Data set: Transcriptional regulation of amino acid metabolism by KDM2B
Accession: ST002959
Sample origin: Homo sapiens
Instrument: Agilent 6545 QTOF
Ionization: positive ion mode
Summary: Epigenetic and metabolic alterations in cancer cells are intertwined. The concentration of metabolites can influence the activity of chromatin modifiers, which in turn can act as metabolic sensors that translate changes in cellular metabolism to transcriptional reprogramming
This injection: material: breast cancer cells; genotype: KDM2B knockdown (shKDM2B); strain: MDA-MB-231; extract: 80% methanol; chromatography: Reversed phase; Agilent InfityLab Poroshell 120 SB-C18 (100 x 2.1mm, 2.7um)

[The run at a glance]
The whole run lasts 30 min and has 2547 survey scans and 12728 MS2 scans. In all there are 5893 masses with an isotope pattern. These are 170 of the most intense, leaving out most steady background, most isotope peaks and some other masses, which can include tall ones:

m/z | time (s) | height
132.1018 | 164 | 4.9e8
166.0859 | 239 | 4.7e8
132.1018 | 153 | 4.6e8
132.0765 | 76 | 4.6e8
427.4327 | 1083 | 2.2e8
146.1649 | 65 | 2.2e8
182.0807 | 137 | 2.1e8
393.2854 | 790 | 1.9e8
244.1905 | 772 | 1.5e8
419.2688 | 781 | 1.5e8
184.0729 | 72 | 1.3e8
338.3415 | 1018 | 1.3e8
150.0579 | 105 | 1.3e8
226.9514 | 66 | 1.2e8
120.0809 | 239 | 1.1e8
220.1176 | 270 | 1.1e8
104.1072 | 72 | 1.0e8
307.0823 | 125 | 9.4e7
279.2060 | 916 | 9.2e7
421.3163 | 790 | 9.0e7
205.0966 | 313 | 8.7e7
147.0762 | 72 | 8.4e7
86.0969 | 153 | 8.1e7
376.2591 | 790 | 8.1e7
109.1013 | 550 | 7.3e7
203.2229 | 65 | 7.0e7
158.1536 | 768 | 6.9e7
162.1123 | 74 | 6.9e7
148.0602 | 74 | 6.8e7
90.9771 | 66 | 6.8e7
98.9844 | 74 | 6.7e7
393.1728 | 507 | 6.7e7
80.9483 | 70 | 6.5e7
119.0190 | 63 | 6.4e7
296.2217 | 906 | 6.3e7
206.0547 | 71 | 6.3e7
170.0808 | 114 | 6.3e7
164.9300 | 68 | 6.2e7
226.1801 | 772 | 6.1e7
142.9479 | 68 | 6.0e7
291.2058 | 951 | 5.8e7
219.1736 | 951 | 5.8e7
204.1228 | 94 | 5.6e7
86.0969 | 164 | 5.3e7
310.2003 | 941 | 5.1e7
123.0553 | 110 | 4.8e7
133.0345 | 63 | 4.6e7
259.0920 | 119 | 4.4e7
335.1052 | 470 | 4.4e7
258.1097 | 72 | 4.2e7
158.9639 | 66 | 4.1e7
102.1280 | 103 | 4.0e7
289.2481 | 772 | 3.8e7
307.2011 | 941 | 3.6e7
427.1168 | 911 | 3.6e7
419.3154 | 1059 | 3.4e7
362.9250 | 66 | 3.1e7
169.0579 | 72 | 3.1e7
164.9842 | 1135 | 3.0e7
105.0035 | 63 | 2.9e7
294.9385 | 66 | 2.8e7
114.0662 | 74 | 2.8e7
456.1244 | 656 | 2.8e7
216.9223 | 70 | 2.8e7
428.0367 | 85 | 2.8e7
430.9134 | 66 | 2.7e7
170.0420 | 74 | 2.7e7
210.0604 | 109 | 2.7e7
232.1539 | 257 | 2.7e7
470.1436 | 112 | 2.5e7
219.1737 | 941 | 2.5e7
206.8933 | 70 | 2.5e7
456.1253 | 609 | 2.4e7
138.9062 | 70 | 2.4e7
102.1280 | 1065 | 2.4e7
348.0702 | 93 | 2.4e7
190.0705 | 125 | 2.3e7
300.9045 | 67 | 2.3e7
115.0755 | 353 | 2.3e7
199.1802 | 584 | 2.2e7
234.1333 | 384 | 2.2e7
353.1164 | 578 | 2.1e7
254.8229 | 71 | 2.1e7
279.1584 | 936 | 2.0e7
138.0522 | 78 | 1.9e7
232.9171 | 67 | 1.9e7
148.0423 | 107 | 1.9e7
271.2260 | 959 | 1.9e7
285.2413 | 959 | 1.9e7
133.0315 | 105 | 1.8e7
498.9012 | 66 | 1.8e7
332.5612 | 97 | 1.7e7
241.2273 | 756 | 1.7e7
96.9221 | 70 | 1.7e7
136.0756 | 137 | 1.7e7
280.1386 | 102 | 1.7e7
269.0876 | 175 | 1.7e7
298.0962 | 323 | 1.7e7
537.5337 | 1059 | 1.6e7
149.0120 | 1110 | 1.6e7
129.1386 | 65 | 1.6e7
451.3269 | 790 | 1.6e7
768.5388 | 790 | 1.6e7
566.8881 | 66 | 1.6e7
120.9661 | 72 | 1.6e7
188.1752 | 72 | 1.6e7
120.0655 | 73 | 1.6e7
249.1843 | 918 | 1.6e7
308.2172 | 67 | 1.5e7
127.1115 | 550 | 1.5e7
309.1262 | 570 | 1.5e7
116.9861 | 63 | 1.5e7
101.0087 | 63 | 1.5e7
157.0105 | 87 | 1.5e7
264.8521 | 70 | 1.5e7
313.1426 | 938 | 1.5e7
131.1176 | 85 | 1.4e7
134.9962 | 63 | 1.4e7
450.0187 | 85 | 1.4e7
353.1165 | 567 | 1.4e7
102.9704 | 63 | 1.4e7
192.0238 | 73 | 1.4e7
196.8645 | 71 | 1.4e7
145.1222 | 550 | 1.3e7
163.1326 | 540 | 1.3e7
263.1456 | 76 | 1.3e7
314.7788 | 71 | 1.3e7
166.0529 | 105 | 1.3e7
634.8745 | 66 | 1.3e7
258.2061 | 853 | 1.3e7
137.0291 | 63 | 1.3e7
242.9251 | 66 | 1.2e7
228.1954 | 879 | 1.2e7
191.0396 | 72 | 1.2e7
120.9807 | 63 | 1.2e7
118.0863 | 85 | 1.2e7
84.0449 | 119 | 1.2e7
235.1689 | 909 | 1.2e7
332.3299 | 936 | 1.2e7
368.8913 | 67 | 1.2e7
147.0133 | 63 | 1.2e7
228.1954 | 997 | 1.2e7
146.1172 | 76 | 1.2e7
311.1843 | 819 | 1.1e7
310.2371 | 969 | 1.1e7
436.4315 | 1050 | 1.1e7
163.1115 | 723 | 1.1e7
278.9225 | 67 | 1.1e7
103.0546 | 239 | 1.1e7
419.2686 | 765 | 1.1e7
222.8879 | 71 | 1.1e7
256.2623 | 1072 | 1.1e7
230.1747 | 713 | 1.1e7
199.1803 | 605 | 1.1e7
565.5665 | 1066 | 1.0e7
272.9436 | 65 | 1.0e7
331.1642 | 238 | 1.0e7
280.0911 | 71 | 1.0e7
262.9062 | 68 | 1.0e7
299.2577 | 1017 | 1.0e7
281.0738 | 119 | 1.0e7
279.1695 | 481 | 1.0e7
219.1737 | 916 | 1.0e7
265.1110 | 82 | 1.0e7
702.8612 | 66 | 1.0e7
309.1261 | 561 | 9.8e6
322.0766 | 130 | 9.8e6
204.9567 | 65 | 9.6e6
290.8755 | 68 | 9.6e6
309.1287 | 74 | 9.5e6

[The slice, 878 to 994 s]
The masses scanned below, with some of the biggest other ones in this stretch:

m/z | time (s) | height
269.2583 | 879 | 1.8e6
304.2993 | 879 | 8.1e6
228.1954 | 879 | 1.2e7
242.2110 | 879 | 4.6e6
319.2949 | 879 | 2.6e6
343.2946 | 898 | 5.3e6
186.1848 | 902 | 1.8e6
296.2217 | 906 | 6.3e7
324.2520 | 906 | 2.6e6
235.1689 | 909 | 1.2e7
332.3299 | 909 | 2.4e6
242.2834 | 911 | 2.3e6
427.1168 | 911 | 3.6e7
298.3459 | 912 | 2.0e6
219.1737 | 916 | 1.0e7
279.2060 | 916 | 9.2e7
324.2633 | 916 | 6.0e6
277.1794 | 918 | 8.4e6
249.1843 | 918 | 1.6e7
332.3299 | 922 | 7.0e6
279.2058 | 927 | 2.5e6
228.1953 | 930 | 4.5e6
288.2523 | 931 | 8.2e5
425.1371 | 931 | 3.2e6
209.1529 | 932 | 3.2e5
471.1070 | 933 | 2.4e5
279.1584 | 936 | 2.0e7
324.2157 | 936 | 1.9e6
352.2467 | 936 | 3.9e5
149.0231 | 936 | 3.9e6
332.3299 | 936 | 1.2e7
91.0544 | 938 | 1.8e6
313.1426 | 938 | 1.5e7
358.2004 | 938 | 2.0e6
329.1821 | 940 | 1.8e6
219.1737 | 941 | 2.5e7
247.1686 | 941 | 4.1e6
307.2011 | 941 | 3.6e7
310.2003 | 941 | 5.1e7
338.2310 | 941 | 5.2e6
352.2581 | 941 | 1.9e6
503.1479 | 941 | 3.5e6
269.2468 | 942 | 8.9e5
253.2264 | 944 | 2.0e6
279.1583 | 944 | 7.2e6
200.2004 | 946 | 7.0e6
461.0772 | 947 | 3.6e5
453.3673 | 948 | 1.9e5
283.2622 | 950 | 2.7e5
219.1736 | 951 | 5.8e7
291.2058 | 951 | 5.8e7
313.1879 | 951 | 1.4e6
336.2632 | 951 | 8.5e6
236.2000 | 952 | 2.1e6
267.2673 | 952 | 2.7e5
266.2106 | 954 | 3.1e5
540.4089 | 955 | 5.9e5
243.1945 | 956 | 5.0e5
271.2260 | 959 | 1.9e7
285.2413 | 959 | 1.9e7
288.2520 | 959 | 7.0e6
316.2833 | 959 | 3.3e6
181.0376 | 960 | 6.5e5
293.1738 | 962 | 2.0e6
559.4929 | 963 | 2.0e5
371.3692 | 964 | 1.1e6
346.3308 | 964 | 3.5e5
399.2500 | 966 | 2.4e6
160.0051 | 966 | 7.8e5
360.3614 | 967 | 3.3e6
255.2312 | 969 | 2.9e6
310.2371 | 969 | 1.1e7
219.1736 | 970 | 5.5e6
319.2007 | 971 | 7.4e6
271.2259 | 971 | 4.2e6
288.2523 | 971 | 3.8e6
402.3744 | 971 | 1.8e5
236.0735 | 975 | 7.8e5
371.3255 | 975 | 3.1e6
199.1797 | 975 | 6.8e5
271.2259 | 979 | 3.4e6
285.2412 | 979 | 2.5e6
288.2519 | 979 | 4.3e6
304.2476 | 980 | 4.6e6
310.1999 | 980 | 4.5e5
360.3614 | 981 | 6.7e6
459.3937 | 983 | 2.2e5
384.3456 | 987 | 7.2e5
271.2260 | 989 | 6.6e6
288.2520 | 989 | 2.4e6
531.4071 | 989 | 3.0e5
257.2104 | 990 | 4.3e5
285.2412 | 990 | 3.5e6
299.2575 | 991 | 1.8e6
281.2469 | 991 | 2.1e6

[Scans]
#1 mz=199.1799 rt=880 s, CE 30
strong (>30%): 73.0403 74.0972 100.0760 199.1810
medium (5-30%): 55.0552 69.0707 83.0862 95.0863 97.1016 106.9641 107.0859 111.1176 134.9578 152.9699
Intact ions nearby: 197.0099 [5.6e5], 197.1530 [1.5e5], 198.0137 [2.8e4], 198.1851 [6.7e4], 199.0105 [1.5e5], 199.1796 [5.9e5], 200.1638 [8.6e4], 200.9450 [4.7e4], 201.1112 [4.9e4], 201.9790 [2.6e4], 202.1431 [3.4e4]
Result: Assigned ions: 100.0760 C5H10NO+, 74.0972 C4H12N+, 73.0403 C2H5N2O+. Ion C11H23N2O+, likely [M+H]+ of C11H22N2O; structure open.
Candidates for C11H22N2O [M+H]+, with the chance of each:
0.10 3-cyclohexyl-1,1-diethylurea, CCN(CC)C(=O)NC1CCCCC1
0.90 something else

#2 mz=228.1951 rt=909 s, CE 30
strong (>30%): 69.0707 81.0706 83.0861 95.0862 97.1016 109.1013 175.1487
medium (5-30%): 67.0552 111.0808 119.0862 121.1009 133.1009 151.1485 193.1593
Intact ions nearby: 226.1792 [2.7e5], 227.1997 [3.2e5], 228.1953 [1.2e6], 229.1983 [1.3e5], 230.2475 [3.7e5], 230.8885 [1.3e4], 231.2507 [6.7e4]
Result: Fragments: 175.1487 C13H19+, 95.0862 C7H11+. Ion formula C13H26NO2+; adduct and structure open.

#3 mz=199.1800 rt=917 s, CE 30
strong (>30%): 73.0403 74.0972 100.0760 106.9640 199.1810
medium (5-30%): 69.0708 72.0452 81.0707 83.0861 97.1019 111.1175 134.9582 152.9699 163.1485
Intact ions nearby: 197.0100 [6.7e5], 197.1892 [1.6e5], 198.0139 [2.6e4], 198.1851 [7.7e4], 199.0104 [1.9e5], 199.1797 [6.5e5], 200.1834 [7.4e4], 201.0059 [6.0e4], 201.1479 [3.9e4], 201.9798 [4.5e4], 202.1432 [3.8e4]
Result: Peaks explained: 111.1175 C8H15+, 100.0760 C5H10NO+, 83.0861 C6H11+, 74.0972 C4H12N+, 73.0403 C2H5N2O+, 69.0708 C5H9+. Ion C11H23N2O+, likely [M+H]+ of C11H22N2O; structure open.
Candidates for C11H22N2O [M+H]+, with the chance of each:
0.10 3-cyclohexyl-1,1-diethylurea, CCN(CC)C(=O)NC1CCCCC1
0.90 something else

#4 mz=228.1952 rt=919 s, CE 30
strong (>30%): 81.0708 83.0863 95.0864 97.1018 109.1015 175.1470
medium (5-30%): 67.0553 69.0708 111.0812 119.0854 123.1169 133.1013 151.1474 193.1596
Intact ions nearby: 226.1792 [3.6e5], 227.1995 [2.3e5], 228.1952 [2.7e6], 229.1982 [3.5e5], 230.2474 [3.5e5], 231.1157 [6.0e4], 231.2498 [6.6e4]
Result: Assigned product ions: 109.1015 C8H13+, 97.1018 C7H13+, 95.0864 C7H11+, 83.0863 C6H11+. Ion formula C13H26NO2+; adduct and structure open.

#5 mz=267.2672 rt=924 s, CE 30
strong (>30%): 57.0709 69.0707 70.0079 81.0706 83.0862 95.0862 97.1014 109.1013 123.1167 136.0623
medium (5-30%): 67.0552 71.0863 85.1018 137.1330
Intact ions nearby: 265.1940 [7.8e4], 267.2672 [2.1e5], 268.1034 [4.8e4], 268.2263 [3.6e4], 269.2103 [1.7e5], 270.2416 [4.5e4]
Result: Assigned ions: 109.1013 C8H13+, 97.1014 C7H13+, 95.0862 C7H11+, 83.0862 C6H11+. Ion formula C18H35O+; adduct and structure open. Likely class: Fatty Acyls.

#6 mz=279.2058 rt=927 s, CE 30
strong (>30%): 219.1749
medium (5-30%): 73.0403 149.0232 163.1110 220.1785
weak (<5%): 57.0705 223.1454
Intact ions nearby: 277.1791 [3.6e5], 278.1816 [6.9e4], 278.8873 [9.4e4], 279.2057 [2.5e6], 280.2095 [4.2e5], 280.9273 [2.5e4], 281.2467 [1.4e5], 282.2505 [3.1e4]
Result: Peaks explained: 219.1749 C15H23O+, 73.0403 C2H5N2O+. Ion C16H27N2O2+, likely [M+H]+ of C16H26N2O2; structure open. Likely class: Benzene and substituted derivatives.

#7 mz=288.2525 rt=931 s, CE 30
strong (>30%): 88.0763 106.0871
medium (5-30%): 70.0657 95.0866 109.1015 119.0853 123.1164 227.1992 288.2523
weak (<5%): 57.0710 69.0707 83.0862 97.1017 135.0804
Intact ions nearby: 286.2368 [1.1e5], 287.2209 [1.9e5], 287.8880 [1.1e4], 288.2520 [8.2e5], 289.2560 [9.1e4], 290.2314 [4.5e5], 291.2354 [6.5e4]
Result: Fragments: 106.0871 C4H12NO2+, 88.0763 C4H10NO+. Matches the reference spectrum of Lauryl diethanolamide. Formula C16H33NO3, ion [M+H]+, structure CCCCCCCCCCCC(=O)N(CCO)CCO. Branching and double-bond position are not determined by this spectrum. Belongs to Lipids and lipid-like molecules > Fatty Acyls.

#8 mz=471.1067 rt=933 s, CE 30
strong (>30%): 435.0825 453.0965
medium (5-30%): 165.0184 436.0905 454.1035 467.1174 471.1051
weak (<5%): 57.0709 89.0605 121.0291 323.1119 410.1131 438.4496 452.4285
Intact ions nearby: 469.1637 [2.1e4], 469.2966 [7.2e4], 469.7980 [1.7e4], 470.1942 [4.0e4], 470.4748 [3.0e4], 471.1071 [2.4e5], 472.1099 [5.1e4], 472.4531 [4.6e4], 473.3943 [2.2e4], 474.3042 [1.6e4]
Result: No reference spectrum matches. No confident formula.

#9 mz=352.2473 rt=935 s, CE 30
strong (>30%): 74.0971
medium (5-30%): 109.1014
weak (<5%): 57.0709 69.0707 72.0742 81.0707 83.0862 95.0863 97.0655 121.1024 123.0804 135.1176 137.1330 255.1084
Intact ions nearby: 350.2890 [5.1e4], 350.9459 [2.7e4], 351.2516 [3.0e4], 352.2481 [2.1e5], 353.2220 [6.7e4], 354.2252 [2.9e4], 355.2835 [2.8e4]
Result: Ion formula C20H34NO4+; adduct and structure open.

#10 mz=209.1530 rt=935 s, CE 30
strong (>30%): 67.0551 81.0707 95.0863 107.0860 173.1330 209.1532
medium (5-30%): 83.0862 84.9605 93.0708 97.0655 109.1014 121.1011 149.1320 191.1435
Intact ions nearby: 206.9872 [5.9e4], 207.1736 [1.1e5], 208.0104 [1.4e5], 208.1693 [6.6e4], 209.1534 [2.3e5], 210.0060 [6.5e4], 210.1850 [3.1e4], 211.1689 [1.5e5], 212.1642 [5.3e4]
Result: Peaks explained: 173.1330 C13H17+, 107.0860 C8H11+, 95.0863 C7H11+, 81.0707 C6H9+. Ion formula C13H21O2+; adduct and structure open.

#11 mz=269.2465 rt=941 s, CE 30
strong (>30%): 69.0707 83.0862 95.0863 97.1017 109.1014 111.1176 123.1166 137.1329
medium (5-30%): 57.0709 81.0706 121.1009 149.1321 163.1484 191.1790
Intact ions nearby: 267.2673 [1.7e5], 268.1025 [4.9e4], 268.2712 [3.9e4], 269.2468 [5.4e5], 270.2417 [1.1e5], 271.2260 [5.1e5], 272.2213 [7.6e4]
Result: Peaks explained: 137.1329 C10H17+, 123.1166 C9H15+, 109.1014 C8H13+, 95.0863 C7H11+, 83.0862 C6H11+, 69.0707 C5H9+. Ion C17H33O2+, likely [M+H]+ of C17H32O2; structure open.
Candidates for C17H32O2 [M+H]+, with the chance of each:
0.16 CC(O)CC1C(C)(O)CCC2C(C)(C)CCCC21C
0.84 something else

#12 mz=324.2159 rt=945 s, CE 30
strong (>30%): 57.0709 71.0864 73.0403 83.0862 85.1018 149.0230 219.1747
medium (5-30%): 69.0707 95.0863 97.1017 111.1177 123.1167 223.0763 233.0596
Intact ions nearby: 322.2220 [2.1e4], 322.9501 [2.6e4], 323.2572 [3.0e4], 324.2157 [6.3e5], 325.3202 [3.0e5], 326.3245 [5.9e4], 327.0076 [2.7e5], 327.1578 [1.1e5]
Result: Tentative composition C18H30NO4+.

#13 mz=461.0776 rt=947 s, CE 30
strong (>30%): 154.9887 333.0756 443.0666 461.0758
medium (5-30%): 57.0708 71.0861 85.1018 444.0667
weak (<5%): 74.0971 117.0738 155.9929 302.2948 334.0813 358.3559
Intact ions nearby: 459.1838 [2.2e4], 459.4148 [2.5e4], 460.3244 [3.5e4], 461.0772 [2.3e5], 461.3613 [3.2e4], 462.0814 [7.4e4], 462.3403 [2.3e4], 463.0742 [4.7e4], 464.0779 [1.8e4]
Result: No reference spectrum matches. No confident formula. Fragments with one fitting formula: 85.1018 C6H13+, 71.0861 C5H11+.

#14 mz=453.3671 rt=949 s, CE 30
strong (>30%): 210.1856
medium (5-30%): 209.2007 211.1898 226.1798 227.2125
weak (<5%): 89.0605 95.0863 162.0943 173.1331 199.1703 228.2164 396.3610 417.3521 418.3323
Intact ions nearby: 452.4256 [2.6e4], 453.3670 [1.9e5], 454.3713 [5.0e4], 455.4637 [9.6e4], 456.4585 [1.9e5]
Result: Assigned ions: 418.3323 C26H44NO3+, 227.2125 C13H27N2O+, 210.1856 C13H24NO+. Tentative composition C26H49N2O4+.

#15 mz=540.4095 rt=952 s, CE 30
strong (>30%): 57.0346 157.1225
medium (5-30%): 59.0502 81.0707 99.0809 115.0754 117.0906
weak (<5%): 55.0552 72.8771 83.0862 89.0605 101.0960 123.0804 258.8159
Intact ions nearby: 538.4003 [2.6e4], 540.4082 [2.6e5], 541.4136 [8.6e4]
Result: Fragment formulas: 157.1225 C9H17O2+, 57.0346 C3H5O+. Ion C27H58NO9+, likely [M+NH4]+ of C27H54O9; structure open. Likely class: Organooxygen compounds.
Candidates for C27H54O9 [M+NH4]+, with the chance of each:
0.19 C=CCOCC(C)OCC(C)OCC(C)OCC(C)OCC(C)OCC(C)OCC(C)OCC(C)O (in silico)
0.03 C=CCOC(C)COC(C)COC(C)COC(C)COC(C)COC(C)COC(C)COC(C)CO (in silico)
0.78 something else

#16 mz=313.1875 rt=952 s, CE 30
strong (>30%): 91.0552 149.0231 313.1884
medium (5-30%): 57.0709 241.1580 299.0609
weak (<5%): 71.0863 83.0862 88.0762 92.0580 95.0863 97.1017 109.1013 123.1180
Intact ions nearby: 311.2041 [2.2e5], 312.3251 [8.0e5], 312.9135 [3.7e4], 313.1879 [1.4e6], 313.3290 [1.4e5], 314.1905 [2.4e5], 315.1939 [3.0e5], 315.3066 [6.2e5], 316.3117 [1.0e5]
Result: Tentative composition C14H25N4O4+. This spectrum alone may not be enough to confirm it.

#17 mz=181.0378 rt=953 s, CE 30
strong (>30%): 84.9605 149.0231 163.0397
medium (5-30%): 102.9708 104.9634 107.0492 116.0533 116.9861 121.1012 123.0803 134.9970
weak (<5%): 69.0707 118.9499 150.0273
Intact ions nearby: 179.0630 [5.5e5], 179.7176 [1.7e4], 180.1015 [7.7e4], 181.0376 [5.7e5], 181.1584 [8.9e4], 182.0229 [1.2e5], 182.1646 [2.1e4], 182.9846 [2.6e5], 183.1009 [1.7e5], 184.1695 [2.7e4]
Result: Reads as calcium adduct ion (CaC4H13O5+).

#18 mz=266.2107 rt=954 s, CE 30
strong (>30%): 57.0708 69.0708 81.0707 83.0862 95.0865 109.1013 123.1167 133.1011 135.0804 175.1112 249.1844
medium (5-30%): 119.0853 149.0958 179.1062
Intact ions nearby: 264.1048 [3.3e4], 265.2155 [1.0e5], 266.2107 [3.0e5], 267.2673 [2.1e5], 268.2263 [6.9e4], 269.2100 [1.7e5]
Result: Assigned ions: 133.1011 C10H13+, 109.1013 C8H13+, 95.0865 C7H11+. Ion C16H28NO2+, likely [M+NH4]+ of C16H24O2; structure open.

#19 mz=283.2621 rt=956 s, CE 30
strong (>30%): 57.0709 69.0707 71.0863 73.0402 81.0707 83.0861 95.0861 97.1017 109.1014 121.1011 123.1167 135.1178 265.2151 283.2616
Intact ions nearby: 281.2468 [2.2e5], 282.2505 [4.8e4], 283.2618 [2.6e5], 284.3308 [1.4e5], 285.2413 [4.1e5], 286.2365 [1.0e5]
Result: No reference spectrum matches. No confident formula. Fragments with one fitting formula: 109.1014 C8H13+, 97.1017 C7H13+, 95.0861 C7H11+, 83.0861 C6H11+, 81.0707 C6H9+.

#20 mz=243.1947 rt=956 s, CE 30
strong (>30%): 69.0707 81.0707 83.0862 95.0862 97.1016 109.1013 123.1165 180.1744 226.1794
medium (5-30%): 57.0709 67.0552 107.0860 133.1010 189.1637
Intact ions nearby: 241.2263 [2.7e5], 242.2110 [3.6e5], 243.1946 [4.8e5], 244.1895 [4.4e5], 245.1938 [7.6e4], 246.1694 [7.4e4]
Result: Assigned product ions: 95.0862 C7H11+, 83.0862 C6H11+. Ion C14H27O3+, likely [M+H]+ of C14H26O3; structure open.

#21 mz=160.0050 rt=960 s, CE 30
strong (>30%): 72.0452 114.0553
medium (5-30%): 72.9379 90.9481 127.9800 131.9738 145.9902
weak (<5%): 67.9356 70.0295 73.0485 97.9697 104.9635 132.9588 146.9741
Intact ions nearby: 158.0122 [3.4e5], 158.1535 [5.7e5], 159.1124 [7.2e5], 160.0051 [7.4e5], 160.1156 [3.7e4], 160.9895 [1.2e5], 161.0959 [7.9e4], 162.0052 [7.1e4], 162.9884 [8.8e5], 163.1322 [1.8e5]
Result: Reads as inorganic or metal-containing ion.

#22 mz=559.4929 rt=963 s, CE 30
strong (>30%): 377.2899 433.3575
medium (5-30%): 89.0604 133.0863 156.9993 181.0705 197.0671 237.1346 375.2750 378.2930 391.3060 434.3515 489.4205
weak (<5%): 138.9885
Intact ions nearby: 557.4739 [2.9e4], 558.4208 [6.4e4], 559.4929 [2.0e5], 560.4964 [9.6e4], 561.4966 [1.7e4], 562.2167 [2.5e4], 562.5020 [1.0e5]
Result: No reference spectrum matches. No confident formula. Fragments with one fitting formula: 133.0863 C6H13O3+, 89.0604 C4H9O2+.

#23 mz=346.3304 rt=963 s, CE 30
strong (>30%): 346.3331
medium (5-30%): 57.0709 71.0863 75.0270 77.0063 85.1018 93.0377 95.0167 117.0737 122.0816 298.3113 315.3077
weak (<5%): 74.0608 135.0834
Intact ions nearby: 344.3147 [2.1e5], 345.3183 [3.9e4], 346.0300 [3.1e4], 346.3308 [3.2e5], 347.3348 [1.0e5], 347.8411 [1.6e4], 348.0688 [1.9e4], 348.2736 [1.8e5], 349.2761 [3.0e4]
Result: Tentative composition C20H44NO3+. This spectrum alone may not be enough to confirm it.

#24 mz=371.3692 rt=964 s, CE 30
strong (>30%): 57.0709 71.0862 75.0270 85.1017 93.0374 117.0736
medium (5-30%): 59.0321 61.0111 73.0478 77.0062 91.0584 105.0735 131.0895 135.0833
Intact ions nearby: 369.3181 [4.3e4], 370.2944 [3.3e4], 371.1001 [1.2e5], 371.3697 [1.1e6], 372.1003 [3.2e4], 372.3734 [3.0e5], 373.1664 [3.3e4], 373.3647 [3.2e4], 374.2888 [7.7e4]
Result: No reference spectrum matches. No confident formula. Fragments with one fitting formula: 85.1017 C6H13+, 71.0862 C5H11+.

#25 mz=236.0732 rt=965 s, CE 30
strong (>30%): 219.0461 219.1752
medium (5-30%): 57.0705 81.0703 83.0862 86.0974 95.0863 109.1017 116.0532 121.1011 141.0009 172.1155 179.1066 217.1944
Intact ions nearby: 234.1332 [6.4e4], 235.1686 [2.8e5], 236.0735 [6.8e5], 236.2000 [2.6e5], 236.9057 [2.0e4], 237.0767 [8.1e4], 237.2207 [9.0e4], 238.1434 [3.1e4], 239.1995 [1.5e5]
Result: Fragments: 141.0009 C6H5O2S+, 121.1011 C9H13+, 95.0863 C7H11+, 83.0862 C6H11+, 81.0703 C6H9+, 57.0705 C4H9+. Tentative composition C12H14NO2S+.

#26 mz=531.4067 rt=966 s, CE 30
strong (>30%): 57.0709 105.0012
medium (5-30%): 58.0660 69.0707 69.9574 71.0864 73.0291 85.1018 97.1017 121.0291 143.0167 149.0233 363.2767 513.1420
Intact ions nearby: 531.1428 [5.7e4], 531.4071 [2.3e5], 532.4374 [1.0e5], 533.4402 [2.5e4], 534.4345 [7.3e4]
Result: Fragment formulas: 105.0012 C3H5O2S+, 71.0864 C5H11+, 57.0709 C4H9+. Ion C30H59O5S+, likely [M+H]+ of C30H58O5S; structure open. Likely class: Carboxylic acids and derivatives.

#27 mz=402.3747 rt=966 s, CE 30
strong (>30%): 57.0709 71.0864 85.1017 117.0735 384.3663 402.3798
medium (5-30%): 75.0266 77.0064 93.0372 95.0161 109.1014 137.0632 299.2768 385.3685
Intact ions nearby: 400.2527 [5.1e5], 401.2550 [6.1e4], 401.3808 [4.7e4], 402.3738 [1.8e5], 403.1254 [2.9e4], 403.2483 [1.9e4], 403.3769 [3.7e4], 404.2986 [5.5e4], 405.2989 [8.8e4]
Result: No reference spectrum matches. No confident formula. Precursor loses H2O to 384.3663. Fragments with one fitting formula: 109.1014 C8H13+, 85.1017 C6H13+.

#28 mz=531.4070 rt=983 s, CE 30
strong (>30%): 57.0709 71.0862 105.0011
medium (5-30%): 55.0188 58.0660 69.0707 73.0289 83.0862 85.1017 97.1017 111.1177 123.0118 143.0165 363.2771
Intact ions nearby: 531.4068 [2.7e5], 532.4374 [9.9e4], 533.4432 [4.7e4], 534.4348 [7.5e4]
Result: Peaks explained: 143.0165 C6H7O2S+, 105.0011 C3H5O2S+, 85.1017 C6H13+, 73.0289 C3H5O2+, 71.0862 C5H11+, 57.0709 C4H9+. [M+H]+ of C30H58O5S; probably CCCCCCCCCCCCOC(=O)CCSCCC(=O)OCCCCCCC(O)CCCCC or a near isomer. Likely class: Carboxylic acids and derivatives.

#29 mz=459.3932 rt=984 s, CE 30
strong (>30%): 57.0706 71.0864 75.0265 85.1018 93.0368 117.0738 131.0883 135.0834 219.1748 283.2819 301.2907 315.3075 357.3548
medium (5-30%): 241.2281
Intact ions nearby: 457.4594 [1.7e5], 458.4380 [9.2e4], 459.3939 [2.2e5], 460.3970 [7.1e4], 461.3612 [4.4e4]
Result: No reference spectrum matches. No confident formula. Fragments with one fitting formula: 85.1018 C6H13+, 57.0706 C4H9+.

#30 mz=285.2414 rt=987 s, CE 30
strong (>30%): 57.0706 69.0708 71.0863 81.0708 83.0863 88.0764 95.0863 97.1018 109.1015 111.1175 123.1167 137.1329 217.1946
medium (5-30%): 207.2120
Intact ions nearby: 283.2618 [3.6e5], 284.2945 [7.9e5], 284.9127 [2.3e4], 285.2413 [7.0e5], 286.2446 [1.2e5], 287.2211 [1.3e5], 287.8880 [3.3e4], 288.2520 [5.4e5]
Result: Assigned ions: 109.1015 C8H13+, 95.0863 C7H11+, 81.0708 C6H9+. Ion C17H33O3+, likely [M+H]+ of C17H32O3; structure open.
Candidates for C17H32O3 [M+H]+, with the chance of each:
0.10 methyl 12-oxohexadecanoate, CCCCC(=O)CCCCCCCCCCC(=O)OC
0.03 methyl 11-oxohexadecanoate, CCCCCC(=O)CCCCCCCCCC(=O)OC
0.87 something else

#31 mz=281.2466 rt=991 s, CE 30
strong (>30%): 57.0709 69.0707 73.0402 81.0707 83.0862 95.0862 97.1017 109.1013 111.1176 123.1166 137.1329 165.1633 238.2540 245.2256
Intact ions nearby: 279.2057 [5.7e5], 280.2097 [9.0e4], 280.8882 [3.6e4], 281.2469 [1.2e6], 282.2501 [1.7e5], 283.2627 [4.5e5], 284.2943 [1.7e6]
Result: Assigned ions: 97.1017 C7H13+, 95.0862 C7H11+, 83.0862 C6H11+, 69.0707 C5H9+. Ion formula C18H33O2+; adduct and structure open. Likely class: Fatty Acyls.

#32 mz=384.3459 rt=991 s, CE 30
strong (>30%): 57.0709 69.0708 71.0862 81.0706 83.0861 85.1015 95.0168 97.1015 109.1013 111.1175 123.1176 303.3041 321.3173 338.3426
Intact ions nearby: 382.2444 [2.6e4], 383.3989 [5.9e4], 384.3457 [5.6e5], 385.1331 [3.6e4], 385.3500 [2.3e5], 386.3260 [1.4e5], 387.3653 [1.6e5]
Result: Assigned ions: 338.3426 C22H44NO+, 97.1015 C7H13+. Ion C23H46NO3+, likely [M+H]+ of C23H45NO3; structure open.
Candidates for C23H45NO3 [M+H]+, with the chance of each:
0.13 23-amino-23-oxotricosanoic acid, NC(=O)CCCCCCCCCCCCCCCCCCCCCC(=O)O
0.87 something else

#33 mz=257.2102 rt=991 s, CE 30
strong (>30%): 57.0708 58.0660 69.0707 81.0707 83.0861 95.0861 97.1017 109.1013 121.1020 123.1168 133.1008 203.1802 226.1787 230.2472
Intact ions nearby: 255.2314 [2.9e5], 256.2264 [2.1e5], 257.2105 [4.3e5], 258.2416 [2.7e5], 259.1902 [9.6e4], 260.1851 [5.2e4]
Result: Fragments: 109.1013 C8H13+, 97.1017 C7H13+, 95.0861 C7H11+, 83.0861 C6H11+, 81.0707 C6H9+, 69.0707 C5H9+. Ion formula C15H29O3+; adduct and structure open.

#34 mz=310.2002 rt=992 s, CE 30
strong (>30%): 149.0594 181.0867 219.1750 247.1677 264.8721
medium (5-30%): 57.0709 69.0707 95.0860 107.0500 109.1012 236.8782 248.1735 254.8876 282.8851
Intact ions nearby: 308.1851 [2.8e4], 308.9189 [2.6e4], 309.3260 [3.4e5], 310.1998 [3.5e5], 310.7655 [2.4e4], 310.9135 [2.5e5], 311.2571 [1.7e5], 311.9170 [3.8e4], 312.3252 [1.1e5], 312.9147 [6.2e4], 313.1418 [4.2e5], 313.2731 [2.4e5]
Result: Peaks explained: 219.1750 C15H23O+, 181.0867 C10H13O3+, 149.0594 C9H9O2+. Ion C17H28NO4+, likely [M+NH4]+ of C17H24O4; structure open.

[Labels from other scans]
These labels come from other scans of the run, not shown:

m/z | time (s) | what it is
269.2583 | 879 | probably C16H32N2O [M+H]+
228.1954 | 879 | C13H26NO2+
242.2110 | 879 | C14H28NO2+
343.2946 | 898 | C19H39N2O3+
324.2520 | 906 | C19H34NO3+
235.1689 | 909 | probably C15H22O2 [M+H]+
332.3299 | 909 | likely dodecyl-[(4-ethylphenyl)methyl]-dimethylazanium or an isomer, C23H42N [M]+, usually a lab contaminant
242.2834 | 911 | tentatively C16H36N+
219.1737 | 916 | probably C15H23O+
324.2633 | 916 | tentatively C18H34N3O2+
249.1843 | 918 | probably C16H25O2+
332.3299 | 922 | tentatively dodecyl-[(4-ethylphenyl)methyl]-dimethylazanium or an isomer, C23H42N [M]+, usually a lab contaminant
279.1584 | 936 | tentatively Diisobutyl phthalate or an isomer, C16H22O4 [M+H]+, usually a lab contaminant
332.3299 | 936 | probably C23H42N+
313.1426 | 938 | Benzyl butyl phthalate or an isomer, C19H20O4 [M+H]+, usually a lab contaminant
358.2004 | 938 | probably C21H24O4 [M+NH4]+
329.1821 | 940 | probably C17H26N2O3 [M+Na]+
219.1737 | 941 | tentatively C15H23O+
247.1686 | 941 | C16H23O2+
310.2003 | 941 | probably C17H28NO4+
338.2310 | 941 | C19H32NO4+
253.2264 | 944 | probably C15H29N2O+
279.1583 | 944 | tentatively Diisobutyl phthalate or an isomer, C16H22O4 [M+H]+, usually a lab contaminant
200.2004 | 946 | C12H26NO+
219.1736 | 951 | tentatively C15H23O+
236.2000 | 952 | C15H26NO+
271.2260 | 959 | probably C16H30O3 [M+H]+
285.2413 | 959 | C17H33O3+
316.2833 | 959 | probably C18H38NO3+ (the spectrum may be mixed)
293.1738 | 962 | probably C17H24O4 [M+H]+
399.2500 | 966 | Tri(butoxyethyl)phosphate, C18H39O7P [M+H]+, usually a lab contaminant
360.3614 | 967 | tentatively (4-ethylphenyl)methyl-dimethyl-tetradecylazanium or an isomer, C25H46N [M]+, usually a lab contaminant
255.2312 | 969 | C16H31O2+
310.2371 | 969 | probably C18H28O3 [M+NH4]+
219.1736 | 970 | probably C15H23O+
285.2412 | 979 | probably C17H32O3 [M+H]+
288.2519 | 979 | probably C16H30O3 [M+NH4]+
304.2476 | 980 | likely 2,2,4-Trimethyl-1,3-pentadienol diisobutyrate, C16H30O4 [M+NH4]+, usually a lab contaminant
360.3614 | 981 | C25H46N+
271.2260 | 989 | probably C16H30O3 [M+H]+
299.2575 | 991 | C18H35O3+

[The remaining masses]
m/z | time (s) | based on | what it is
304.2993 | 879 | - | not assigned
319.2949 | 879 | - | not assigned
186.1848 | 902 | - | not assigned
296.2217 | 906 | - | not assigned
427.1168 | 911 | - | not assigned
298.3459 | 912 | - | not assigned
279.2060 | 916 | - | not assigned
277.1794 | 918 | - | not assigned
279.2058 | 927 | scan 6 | probably C16H26N2O2 [M+H]+
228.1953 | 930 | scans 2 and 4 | C13H26NO2+
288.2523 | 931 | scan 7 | putatively Lauryl diethanolamide or an isomer, C16H33NO3 [M+H]+, usually a lab contaminant
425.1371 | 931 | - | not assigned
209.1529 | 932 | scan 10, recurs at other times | C13H21O2+ (perhaps background, or a peak's tail)
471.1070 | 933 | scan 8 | not assigned
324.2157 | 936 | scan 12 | tentatively C18H30NO4+
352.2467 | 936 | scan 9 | C20H34NO4+
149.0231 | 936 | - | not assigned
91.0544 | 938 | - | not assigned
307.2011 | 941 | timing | probably [M+H]+ of the molecule that gives 329.1821 (C17H26N2O3)
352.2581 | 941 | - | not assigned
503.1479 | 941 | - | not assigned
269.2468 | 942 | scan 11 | probably C17H32O2 [M+H]+
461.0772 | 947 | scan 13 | not assigned
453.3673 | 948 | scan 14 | tentatively C26H49N2O4+
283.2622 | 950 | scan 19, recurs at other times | not assigned (perhaps background, or a peak's tail)
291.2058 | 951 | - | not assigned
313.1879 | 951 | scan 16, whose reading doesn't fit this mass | not assigned
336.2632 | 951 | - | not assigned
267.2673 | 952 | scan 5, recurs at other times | C18H35O+ (perhaps background, or a peak's tail)
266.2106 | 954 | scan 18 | probably C16H24O2 [M+NH4]+
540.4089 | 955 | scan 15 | probably C27H54O9 [M+NH4]+
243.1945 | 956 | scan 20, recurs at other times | probably C14H26O3 [M+H]+ (perhaps background, or a peak's tail)
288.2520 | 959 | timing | probably [M+NH4]+ of the molecule that gives 271.2260 (C16H30O3)
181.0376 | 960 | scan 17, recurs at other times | probably a calcium adduct ion (perhaps background, or a peak's tail)
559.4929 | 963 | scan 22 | not assigned
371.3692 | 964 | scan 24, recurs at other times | not assigned (perhaps background, or a peak's tail)
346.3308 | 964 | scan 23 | tentatively C20H44NO3+
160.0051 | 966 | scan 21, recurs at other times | probably an inorganic or metal-containing ion (perhaps background, or a peak's tail)
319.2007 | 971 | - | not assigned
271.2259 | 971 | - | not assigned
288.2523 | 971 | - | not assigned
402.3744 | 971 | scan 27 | not assigned
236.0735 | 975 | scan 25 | tentatively C12H14NO2S+
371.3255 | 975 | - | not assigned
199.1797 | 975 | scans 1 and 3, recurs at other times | probably C11H22N2O [M+H]+ (perhaps background, or a peak's tail)
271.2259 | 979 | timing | probably [M+H]+ of the molecule that gives 288.2519 (C16H30O3)
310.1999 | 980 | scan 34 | probably C17H24O4 [M+NH4]+
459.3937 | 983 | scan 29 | not assigned
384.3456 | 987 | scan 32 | probably C23H45NO3 [M+H]+
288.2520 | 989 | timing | probably [M+NH4]+ of the molecule that gives 271.2260 (C16H30O3)
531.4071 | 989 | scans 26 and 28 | likely CCCCCCCCCCCCOC(=O)CCSCCC(=O)OCCCCCCC(O)CCCCC or an isomer, C30H58O5S [M+H]+, usually a lab contaminant
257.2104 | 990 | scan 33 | C15H29O3+
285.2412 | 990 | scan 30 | probably C17H32O3 [M+H]+
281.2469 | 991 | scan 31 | C18H33O2+

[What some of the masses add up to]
- At 940 s, 2 masses probably come from one molecule, C17H26N2O3: 329.1821 [M+Na]+ and 307.2011 [M+H]+.
- At 959 s, 2 masses probably come from one molecule, C16H30O3: 271.2260 [M+H]+ and 288.2520 [M+NH4]+.
- At 979 s, 2 masses probably come from one molecule, C16H30O3: 288.2519 [M+NH4]+ and 271.2259 [M+H]+.
- At 989 s, 2 masses probably come from one molecule, C16H30O3: 271.2260 [M+H]+ and 288.2520 [M+NH4]+.